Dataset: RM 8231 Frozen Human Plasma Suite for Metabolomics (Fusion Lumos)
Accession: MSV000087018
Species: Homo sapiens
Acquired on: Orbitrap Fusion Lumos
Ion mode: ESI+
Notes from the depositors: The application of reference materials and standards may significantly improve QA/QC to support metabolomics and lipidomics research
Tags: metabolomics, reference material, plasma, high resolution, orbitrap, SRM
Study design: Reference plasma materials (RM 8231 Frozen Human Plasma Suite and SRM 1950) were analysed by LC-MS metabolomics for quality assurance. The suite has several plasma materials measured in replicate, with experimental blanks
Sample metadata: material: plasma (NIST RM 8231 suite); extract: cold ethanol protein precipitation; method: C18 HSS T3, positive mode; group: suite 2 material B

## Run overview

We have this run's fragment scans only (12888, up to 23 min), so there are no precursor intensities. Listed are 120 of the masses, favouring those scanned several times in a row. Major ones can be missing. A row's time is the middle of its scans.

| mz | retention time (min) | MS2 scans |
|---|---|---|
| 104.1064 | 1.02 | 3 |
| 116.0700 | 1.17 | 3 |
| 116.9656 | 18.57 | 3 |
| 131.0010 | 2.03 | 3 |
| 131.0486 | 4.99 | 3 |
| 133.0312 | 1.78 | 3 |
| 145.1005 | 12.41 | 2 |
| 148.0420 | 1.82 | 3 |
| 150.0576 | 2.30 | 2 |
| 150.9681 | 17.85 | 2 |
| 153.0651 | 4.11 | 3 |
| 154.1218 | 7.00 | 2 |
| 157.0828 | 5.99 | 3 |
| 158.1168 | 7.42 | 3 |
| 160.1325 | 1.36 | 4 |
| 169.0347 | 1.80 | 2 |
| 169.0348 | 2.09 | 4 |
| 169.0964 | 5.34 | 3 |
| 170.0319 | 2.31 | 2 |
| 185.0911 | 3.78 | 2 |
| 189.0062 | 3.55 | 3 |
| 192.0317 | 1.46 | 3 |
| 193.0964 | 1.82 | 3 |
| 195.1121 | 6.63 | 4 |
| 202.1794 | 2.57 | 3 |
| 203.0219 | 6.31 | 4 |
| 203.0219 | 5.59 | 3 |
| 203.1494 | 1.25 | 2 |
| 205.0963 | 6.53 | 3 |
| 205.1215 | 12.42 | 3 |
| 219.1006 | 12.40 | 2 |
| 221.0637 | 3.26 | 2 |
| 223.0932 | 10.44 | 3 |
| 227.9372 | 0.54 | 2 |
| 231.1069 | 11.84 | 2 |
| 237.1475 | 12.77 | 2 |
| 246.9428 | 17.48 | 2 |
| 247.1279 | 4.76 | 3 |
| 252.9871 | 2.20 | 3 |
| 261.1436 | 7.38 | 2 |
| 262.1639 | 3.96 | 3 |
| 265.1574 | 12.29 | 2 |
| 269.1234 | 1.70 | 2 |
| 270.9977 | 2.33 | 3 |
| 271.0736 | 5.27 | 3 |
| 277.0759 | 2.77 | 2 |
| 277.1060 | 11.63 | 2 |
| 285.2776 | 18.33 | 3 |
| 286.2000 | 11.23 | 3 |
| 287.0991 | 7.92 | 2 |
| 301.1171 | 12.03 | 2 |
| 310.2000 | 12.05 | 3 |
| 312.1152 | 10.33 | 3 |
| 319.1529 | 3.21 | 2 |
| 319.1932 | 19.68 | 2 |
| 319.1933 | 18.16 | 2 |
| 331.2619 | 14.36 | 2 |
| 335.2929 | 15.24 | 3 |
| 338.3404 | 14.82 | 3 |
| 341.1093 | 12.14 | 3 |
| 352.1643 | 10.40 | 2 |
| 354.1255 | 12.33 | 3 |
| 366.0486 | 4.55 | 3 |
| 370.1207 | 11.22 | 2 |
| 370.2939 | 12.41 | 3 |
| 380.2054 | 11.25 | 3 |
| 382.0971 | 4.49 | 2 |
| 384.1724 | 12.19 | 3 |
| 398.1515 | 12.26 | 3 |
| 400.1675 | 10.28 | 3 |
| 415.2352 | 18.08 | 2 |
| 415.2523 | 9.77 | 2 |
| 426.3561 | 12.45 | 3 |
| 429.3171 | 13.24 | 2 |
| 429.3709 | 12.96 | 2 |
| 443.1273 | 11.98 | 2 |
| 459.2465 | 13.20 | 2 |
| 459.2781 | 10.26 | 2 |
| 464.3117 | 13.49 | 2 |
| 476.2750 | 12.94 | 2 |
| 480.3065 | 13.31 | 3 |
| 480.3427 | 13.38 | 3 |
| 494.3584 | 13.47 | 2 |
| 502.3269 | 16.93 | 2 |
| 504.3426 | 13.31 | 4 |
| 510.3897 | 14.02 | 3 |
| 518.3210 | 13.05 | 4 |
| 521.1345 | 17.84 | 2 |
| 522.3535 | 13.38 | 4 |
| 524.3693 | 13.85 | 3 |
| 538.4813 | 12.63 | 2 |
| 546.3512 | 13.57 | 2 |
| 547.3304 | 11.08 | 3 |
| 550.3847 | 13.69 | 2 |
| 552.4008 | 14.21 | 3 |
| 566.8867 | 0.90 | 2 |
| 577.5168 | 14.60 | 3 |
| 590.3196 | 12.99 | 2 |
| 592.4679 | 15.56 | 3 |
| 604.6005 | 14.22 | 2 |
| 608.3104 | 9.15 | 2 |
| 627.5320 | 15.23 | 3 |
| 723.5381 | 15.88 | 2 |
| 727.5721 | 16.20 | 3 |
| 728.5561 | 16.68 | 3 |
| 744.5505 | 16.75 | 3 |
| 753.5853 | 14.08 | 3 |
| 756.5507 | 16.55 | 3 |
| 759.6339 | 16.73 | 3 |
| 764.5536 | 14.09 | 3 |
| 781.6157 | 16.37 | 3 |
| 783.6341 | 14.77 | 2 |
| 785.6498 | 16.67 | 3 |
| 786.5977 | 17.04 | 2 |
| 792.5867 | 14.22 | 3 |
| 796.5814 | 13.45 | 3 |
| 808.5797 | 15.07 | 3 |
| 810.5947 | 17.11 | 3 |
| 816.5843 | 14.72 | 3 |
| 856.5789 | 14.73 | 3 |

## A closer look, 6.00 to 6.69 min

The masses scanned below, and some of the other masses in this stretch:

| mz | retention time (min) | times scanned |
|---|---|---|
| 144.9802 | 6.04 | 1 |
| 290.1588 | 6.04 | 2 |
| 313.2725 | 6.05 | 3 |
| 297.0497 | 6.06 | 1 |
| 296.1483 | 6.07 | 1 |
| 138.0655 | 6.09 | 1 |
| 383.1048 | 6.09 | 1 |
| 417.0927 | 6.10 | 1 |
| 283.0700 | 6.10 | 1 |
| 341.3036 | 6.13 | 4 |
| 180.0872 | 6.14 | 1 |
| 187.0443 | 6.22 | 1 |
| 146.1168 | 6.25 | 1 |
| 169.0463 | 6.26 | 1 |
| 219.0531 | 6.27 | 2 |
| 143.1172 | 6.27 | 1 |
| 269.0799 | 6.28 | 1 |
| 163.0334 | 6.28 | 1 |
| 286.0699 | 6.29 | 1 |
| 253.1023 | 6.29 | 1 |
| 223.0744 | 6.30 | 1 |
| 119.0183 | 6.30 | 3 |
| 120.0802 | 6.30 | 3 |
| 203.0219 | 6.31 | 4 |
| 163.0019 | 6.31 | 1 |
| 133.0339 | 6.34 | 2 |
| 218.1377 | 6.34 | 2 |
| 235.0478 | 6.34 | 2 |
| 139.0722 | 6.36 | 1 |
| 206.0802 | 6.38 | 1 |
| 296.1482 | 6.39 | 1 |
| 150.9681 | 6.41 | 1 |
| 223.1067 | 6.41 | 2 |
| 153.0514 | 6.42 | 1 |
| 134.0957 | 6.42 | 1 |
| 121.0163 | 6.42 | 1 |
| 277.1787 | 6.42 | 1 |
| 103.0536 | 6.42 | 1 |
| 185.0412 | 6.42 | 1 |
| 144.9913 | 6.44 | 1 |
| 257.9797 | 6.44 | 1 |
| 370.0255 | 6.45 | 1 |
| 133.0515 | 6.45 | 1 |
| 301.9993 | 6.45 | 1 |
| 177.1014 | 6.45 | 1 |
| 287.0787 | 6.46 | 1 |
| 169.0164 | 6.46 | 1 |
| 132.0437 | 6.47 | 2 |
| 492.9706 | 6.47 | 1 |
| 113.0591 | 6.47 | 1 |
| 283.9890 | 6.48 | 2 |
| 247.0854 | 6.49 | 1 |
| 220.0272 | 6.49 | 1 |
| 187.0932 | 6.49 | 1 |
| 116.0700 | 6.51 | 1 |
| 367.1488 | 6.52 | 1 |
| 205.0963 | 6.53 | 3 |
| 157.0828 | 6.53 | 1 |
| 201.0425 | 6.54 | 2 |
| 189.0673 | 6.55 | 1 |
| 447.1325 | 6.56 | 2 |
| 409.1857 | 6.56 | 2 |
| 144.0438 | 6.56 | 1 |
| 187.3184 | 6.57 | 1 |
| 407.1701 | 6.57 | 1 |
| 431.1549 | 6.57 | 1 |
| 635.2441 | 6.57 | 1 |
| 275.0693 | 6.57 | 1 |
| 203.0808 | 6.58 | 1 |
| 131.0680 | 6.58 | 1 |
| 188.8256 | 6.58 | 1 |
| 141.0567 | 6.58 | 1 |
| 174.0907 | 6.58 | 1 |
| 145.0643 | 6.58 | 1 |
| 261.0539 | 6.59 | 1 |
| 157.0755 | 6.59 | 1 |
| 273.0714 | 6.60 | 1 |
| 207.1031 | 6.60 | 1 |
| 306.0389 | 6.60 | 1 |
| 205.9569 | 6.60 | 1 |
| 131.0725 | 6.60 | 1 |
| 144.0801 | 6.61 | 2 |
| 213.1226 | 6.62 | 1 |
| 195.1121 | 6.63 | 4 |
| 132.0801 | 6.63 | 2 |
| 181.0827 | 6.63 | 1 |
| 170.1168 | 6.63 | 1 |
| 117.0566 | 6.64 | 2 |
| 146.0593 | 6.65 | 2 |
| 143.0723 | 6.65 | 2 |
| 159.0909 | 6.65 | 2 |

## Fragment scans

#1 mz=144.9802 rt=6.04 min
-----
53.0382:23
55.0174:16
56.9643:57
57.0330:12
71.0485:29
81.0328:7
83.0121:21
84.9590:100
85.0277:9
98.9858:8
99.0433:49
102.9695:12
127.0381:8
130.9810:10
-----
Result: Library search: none. No formula scored well. Losses from the precursor: C2H2O to 102.9695, C2H4O2 to 84.9590. Low-mass fragments fit 83.0121 C4H3O2+.

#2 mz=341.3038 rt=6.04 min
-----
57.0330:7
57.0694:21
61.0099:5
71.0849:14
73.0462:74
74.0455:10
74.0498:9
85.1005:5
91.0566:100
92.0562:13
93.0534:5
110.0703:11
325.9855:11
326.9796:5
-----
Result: Composition C21H41O3+; not identified further. A better scan would help confirm this. Some main peaks are unassigned, so the spectrum may be mixed.

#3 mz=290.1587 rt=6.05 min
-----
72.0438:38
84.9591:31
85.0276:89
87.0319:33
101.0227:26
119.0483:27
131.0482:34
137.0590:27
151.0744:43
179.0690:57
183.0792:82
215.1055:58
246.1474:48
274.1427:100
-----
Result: Composition C13H24NO6+; not identified further. A better scan would help confirm this.

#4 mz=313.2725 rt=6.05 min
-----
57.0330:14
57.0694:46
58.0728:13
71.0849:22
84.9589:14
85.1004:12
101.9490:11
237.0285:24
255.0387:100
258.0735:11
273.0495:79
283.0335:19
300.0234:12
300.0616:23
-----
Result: Likely formula C19H36O3 ([M+H]+, ion C19H37O3+). Some main peaks are unassigned, so the spectrum may be mixed.

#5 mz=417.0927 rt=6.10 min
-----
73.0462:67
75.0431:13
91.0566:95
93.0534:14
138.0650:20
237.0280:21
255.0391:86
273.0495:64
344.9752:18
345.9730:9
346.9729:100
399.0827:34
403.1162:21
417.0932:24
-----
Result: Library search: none. No formula scored well. Losses from the precursor: C6H10O5 to 255.0391, C6H12O6 to 237.0280. Low-mass fragments fit 138.0650 C6H8N3O+, 93.0534 C3H9O3+, 75.0431 C3H7O2+.

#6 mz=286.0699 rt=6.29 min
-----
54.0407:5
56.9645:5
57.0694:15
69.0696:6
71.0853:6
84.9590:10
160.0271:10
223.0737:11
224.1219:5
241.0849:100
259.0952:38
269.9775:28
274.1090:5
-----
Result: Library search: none. No formula scored well. Low-mass fragments fit 71.0853 C5H11+, 69.0696 C5H9+, 57.0694 C4H9+.

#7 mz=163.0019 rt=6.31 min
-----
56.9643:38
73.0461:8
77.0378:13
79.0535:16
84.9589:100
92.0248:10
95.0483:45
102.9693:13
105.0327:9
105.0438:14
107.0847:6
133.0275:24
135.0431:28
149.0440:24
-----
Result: Probably not a sample metabolite as such: calcium adduct ion, CaC2H7N2O4+. Confidence 0.62.

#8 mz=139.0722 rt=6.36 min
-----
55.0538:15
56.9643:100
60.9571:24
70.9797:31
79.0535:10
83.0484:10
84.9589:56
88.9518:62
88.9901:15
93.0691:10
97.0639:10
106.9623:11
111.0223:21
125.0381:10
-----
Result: Ion formula probably C6H12NaO2+. Another ion of the same compound would help confirm this. Some main peaks are unassigned, so the spectrum may be mixed.

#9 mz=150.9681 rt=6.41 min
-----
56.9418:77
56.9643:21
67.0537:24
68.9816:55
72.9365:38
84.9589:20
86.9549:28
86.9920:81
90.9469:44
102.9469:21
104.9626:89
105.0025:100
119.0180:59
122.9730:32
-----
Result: Probably not a sample metabolite as such: iron adduct ion, FeC2H7O4+. Confidence 0.97.

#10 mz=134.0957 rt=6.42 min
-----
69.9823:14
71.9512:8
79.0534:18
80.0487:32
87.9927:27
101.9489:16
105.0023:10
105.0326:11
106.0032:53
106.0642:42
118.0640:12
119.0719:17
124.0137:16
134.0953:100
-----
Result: Composition C9H12N+; not identified further.

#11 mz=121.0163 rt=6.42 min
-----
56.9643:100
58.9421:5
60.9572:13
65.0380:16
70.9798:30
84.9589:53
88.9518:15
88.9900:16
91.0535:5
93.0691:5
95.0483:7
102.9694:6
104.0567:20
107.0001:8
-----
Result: Probably not a sample metabolite as such: calcium adduct ion, CaC2H9O3+. Confidence 0.84.

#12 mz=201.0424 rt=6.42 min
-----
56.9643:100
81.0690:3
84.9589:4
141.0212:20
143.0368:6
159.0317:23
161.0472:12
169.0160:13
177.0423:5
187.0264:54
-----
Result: Probably not a sample metabolite as such: calcium adduct ion, CaC7H13O4+. Confidence 0.81.

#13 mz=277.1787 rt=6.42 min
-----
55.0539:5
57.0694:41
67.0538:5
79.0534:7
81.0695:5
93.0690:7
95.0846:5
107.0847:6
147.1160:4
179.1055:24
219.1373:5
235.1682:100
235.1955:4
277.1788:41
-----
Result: Likely formula C17H24O3 ([M+H]+, ion C17H25O3+). Confidence 0.79.
Chance of each structure for C17H24O3 [M+H]+: (2,6-ditert-butyl-4-formylphenyl) acetate, CC(=O)Oc1c(C(C)(C)C)cc(C=O)cc1C(C)(C)C: 0.28 | (2,4-ditert-butyl-6-formylphenyl) acetate, CC(=O)Oc1c(C=O)cc(C(C)(C)C)cc1C(C)(C)C: 0.05 | (3,6-ditert-butyl-2-formylphenyl) acetate, CC(=O)Oc1c(C(C)(C)C)ccc(C(C)(C)C)c1C=O: 0.03 | CC(=O)OC=C1C=C(C(C)(C)C)C(=O)C(C(C)(C)C)=C1: 0.03 | not listed: 0.61

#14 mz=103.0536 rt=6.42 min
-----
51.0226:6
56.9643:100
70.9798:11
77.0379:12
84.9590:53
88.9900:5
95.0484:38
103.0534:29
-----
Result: Composition C8H7+; not identified further. May be an in-source fragment. Some main peaks are unassigned, so the spectrum may be mixed.

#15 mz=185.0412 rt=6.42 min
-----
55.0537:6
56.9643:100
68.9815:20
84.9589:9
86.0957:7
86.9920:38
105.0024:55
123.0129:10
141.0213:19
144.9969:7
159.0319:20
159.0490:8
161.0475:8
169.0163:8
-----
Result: Ion formula probably C6H10NaO5+. This spectrum alone may not be enough to confirm it. Some main peaks are unassigned, so the spectrum may be mixed.

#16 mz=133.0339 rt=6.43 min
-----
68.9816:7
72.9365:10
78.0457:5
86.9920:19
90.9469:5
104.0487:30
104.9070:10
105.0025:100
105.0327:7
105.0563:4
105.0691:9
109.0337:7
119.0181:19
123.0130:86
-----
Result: Probably not a sample metabolite as such: magnesium adduct ion, MgC3H9O4+. Confidence 0.97.

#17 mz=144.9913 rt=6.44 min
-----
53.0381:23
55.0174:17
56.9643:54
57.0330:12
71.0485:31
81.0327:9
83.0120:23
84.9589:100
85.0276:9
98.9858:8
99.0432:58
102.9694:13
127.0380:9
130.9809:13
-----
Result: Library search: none. No formula scored well. Low-mass fragments fit 83.0120 C4H3O2+.

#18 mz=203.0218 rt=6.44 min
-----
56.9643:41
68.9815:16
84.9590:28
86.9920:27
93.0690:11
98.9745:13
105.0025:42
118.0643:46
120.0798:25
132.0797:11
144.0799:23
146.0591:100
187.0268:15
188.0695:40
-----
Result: Probably not a sample metabolite as such: calcium adduct ion, CaC7H10NO2Na+. Confidence 0.55.

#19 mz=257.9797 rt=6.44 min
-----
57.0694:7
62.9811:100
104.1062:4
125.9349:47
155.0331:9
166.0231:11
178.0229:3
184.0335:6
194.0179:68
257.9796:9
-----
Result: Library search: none. No formula scored well. Low-mass fragments fit 166.0231 C6H4N3O3+, 57.0694 C4H9+.

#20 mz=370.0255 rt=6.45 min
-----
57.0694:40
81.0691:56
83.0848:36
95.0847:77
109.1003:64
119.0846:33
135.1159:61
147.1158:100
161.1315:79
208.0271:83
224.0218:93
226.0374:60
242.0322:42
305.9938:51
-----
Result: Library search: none. No formula scored well. Low-mass fragments fit 161.1315 C12H17+, 147.1158 C11H15+, 135.1159 C10H15+, 109.1003 C8H13+, 95.0847 C7H11+.

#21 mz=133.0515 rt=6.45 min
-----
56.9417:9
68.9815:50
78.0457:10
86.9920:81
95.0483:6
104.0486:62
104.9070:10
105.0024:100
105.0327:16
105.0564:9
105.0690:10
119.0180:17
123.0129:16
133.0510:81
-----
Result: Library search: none. No formula scored well. Low-mass fragments fit 104.0486 C7H6N+.

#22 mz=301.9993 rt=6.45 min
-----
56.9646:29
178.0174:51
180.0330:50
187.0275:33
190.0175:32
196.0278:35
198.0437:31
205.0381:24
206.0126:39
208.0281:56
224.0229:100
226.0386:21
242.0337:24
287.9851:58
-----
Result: Probably not a sample metabolite as such: calcium adduct ion, CaC9H12NO6S+. Confidence 0.65.

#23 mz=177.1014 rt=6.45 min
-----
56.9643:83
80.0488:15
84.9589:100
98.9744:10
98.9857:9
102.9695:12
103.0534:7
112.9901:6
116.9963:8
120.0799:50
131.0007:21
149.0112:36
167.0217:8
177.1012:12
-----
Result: Composition C10H13N2O+; not identified further. May be an in-source fragment. Some main peaks are unassigned, so the spectrum may be mixed.

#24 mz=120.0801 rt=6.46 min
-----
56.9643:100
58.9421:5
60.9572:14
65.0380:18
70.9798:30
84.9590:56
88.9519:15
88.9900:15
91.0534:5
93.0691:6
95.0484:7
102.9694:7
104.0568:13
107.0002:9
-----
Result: Composition C8H10N+; not identified further. A better scan would help confirm this. Some main peaks are unassigned, so the spectrum may be mixed.

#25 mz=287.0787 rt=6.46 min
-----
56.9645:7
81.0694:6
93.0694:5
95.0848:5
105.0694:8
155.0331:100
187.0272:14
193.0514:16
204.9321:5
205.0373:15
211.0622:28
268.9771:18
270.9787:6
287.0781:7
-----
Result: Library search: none. No formula scored well. Low-mass fragments fit 155.0331 C7H7O4+, 105.0694 C8H9+, 95.0848 C7H11+, 93.0694 C7H9+, 81.0694 C6H9+.

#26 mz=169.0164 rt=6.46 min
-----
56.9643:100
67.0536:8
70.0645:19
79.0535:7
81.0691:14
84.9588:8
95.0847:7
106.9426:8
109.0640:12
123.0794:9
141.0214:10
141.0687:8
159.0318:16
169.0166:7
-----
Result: Probably not a sample metabolite as such: calcium adduct ion, CaC6H9O3+. Confidence 0.58.

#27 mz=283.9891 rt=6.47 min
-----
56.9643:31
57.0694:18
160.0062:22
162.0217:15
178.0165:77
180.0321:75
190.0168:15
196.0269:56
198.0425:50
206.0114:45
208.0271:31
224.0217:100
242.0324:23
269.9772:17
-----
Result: Probably not a sample metabolite as such: calcium adduct ion, CaC9H10NO5S+. Confidence 0.56.

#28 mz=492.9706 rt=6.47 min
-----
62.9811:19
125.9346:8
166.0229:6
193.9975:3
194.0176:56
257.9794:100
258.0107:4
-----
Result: Likely inorganic or metal-containing ion. Confidence 0.80.

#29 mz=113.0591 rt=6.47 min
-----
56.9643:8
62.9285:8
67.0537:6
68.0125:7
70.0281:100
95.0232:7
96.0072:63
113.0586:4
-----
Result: Likely formula C6H8O2 ([M+H]+, ion C6H9O2+). Some main peaks are unassigned, so the spectrum may be mixed.

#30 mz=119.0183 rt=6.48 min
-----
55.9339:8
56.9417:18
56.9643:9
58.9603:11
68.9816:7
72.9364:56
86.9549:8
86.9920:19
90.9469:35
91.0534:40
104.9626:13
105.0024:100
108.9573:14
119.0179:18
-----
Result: Probably not a sample metabolite as such: magnesium adduct ion, MgC2H7O4+. Confidence 0.87.

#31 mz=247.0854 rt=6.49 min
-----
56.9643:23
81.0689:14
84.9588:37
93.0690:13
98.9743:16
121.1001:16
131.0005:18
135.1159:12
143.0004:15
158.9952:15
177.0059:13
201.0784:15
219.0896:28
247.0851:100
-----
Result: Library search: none. No formula scored well. Losses from the precursor: CO to 219.0896, CH2O2 to 201.0784. Low-mass fragments fit 135.1159 C10H15+, 121.1001 C9H13+, 93.0690 C7H9+, 81.0689 C6H9+.

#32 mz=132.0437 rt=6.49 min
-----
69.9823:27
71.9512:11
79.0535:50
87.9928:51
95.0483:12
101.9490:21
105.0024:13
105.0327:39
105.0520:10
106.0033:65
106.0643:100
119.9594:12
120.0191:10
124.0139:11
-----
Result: Ion formula probably C8H6NO+. Some main peaks are unassigned, so the spectrum may be mixed.

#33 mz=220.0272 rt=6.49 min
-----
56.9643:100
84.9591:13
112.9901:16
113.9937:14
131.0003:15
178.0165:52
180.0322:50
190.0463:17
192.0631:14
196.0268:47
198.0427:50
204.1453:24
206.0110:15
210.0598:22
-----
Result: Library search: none. No formula scored well. Losses from the precursor: C2H2O to 178.0165.

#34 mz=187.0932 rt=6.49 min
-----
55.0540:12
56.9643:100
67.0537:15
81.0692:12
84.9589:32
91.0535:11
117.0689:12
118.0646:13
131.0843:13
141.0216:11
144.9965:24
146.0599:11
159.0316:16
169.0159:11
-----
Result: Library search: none. No formula scored well. Low-mass fragments fit 118.0646 C8H8N+.

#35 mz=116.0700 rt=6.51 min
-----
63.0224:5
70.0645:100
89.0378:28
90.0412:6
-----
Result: Proline, O=C(O)C1CCCN1; C5H9NO2, [M+H]+. No standard was run. Confidence 0.97. Class: Carboxylic acids and derivatives.
Chance of each structure for C5H9NO2 [M+H]+: Proline, O=C(O)C1CCCN1: 0.97 | not listed: 0.03

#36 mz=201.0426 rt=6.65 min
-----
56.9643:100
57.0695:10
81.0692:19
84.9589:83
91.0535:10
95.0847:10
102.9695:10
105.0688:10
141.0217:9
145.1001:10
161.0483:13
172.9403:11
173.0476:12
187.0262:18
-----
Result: Probably not a sample metabolite as such: calcium adduct ion, CaC7H13O4+. Confidence 0.58.

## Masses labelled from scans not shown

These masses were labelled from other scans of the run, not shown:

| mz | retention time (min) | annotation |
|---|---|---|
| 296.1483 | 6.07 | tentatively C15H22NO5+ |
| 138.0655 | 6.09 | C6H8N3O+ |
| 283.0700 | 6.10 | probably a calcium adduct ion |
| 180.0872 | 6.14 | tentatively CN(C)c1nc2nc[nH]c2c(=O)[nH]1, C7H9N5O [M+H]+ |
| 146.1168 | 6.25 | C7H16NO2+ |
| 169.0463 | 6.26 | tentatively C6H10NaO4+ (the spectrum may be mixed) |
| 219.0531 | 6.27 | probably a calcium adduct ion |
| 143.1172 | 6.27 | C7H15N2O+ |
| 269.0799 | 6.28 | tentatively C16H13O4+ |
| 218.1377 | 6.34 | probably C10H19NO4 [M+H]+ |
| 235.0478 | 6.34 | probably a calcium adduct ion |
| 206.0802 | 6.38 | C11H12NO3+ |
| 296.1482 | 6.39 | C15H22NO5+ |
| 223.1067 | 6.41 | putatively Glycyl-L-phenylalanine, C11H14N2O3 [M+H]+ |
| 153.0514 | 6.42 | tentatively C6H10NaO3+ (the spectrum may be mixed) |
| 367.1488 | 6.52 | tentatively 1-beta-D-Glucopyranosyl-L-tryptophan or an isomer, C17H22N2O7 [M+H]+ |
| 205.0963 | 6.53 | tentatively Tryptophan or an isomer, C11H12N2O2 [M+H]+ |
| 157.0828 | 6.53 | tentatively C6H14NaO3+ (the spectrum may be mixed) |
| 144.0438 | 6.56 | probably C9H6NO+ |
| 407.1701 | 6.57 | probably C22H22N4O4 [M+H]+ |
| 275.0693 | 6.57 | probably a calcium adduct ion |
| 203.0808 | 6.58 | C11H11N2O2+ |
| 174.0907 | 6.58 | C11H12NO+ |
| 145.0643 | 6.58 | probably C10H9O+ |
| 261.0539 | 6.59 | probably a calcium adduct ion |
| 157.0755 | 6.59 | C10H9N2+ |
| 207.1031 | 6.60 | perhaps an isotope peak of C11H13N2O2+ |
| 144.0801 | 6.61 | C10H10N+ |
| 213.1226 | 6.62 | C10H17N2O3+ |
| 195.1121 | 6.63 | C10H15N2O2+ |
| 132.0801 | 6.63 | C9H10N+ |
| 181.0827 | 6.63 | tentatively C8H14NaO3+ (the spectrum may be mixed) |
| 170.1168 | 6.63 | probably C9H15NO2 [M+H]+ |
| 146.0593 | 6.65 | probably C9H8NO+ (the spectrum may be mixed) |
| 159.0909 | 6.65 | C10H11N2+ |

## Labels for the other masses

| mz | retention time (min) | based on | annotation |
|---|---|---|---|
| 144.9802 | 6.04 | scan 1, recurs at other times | unlabelled (perhaps background, or a peak's tail) |
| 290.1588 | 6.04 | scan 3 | probably C13H24NO6+ |
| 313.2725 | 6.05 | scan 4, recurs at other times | probably C19H36O3 [M+H]+ (the spectrum may be mixed) (perhaps background, or a peak's tail) |
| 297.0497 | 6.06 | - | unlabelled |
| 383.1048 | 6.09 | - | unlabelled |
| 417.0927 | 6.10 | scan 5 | unlabelled |
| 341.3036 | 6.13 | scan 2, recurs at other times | probably C21H41O3+ (the spectrum may be mixed) (perhaps background, or a peak's tail) |
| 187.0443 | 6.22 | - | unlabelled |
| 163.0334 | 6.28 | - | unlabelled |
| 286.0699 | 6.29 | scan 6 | unlabelled |
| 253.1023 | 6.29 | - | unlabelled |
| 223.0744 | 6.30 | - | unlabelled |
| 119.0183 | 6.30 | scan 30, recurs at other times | probably a magnesium adduct ion (perhaps background, or a peak's tail) |
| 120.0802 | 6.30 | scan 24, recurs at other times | probably C8H10N+ (the spectrum may be mixed) (perhaps background, or a peak's tail) |
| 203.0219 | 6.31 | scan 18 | probably a calcium adduct ion |
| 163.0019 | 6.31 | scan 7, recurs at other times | probably a calcium adduct ion (perhaps background, or a peak's tail) |
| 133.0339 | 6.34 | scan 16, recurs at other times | probably a magnesium adduct ion (perhaps background, or a peak's tail) |
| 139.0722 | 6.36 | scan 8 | tentatively C6H12NaO2+ (the spectrum may be mixed) |
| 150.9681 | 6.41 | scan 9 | probably an iron adduct ion |
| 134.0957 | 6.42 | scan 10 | probably C9H12N+ |
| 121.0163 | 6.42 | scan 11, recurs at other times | probably a calcium adduct ion (perhaps background, or a peak's tail) |
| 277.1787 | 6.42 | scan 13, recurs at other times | probably C17H24O3 [M+H]+ (perhaps background, or a peak's tail) |
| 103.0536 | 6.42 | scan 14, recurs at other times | probably C8H7+ (the spectrum may be mixed) (perhaps background, or a peak's tail) |
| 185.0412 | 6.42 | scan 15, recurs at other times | tentatively C6H10NaO5+ (the spectrum may be mixed) (perhaps background, or a peak's tail) |
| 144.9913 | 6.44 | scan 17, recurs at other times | unlabelled (perhaps background, or a peak's tail) |
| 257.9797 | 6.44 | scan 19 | unlabelled |
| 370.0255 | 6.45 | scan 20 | unlabelled |
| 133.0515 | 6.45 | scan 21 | unlabelled |
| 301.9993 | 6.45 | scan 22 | probably a calcium adduct ion |
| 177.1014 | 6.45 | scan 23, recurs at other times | probably C10H13N2O+ (the spectrum may be mixed) (perhaps background, or a peak's tail) |
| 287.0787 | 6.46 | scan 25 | unlabelled |
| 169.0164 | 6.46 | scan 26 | probably a calcium adduct ion |
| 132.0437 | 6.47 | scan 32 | tentatively C8H6NO+ (the spectrum may be mixed) |
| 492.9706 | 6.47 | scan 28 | probably an inorganic or metal-containing ion |
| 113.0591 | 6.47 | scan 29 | probably C6H8O2 [M+H]+ (the spectrum may be mixed) |
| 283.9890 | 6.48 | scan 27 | probably a calcium adduct ion |
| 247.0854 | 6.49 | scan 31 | unlabelled |
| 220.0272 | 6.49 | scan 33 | unlabelled |
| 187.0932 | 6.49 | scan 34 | unlabelled |
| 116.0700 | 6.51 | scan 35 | Proline, C5H9NO2 [M+H]+ |
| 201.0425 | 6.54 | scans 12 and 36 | probably a calcium adduct ion |
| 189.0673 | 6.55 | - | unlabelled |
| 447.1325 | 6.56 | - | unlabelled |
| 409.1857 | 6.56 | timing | probably [2M+H]+ of the molecule that gives 205.0963 (tentatively Tryptophan or an isomer) |
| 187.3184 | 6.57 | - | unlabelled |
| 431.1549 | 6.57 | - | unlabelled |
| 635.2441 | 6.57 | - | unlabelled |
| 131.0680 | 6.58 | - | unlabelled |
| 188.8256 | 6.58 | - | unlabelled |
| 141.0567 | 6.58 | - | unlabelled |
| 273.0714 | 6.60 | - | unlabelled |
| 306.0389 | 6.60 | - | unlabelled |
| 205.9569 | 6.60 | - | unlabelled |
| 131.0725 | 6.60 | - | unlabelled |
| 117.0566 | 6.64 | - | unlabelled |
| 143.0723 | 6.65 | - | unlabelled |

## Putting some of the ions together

- At 6.53 min, 2 masses probably come from one molecule, tentatively Tryptophan or an isomer (C11H12N2O2): 205.0963 [M+H]+ and 409.1857 [2M+H]+.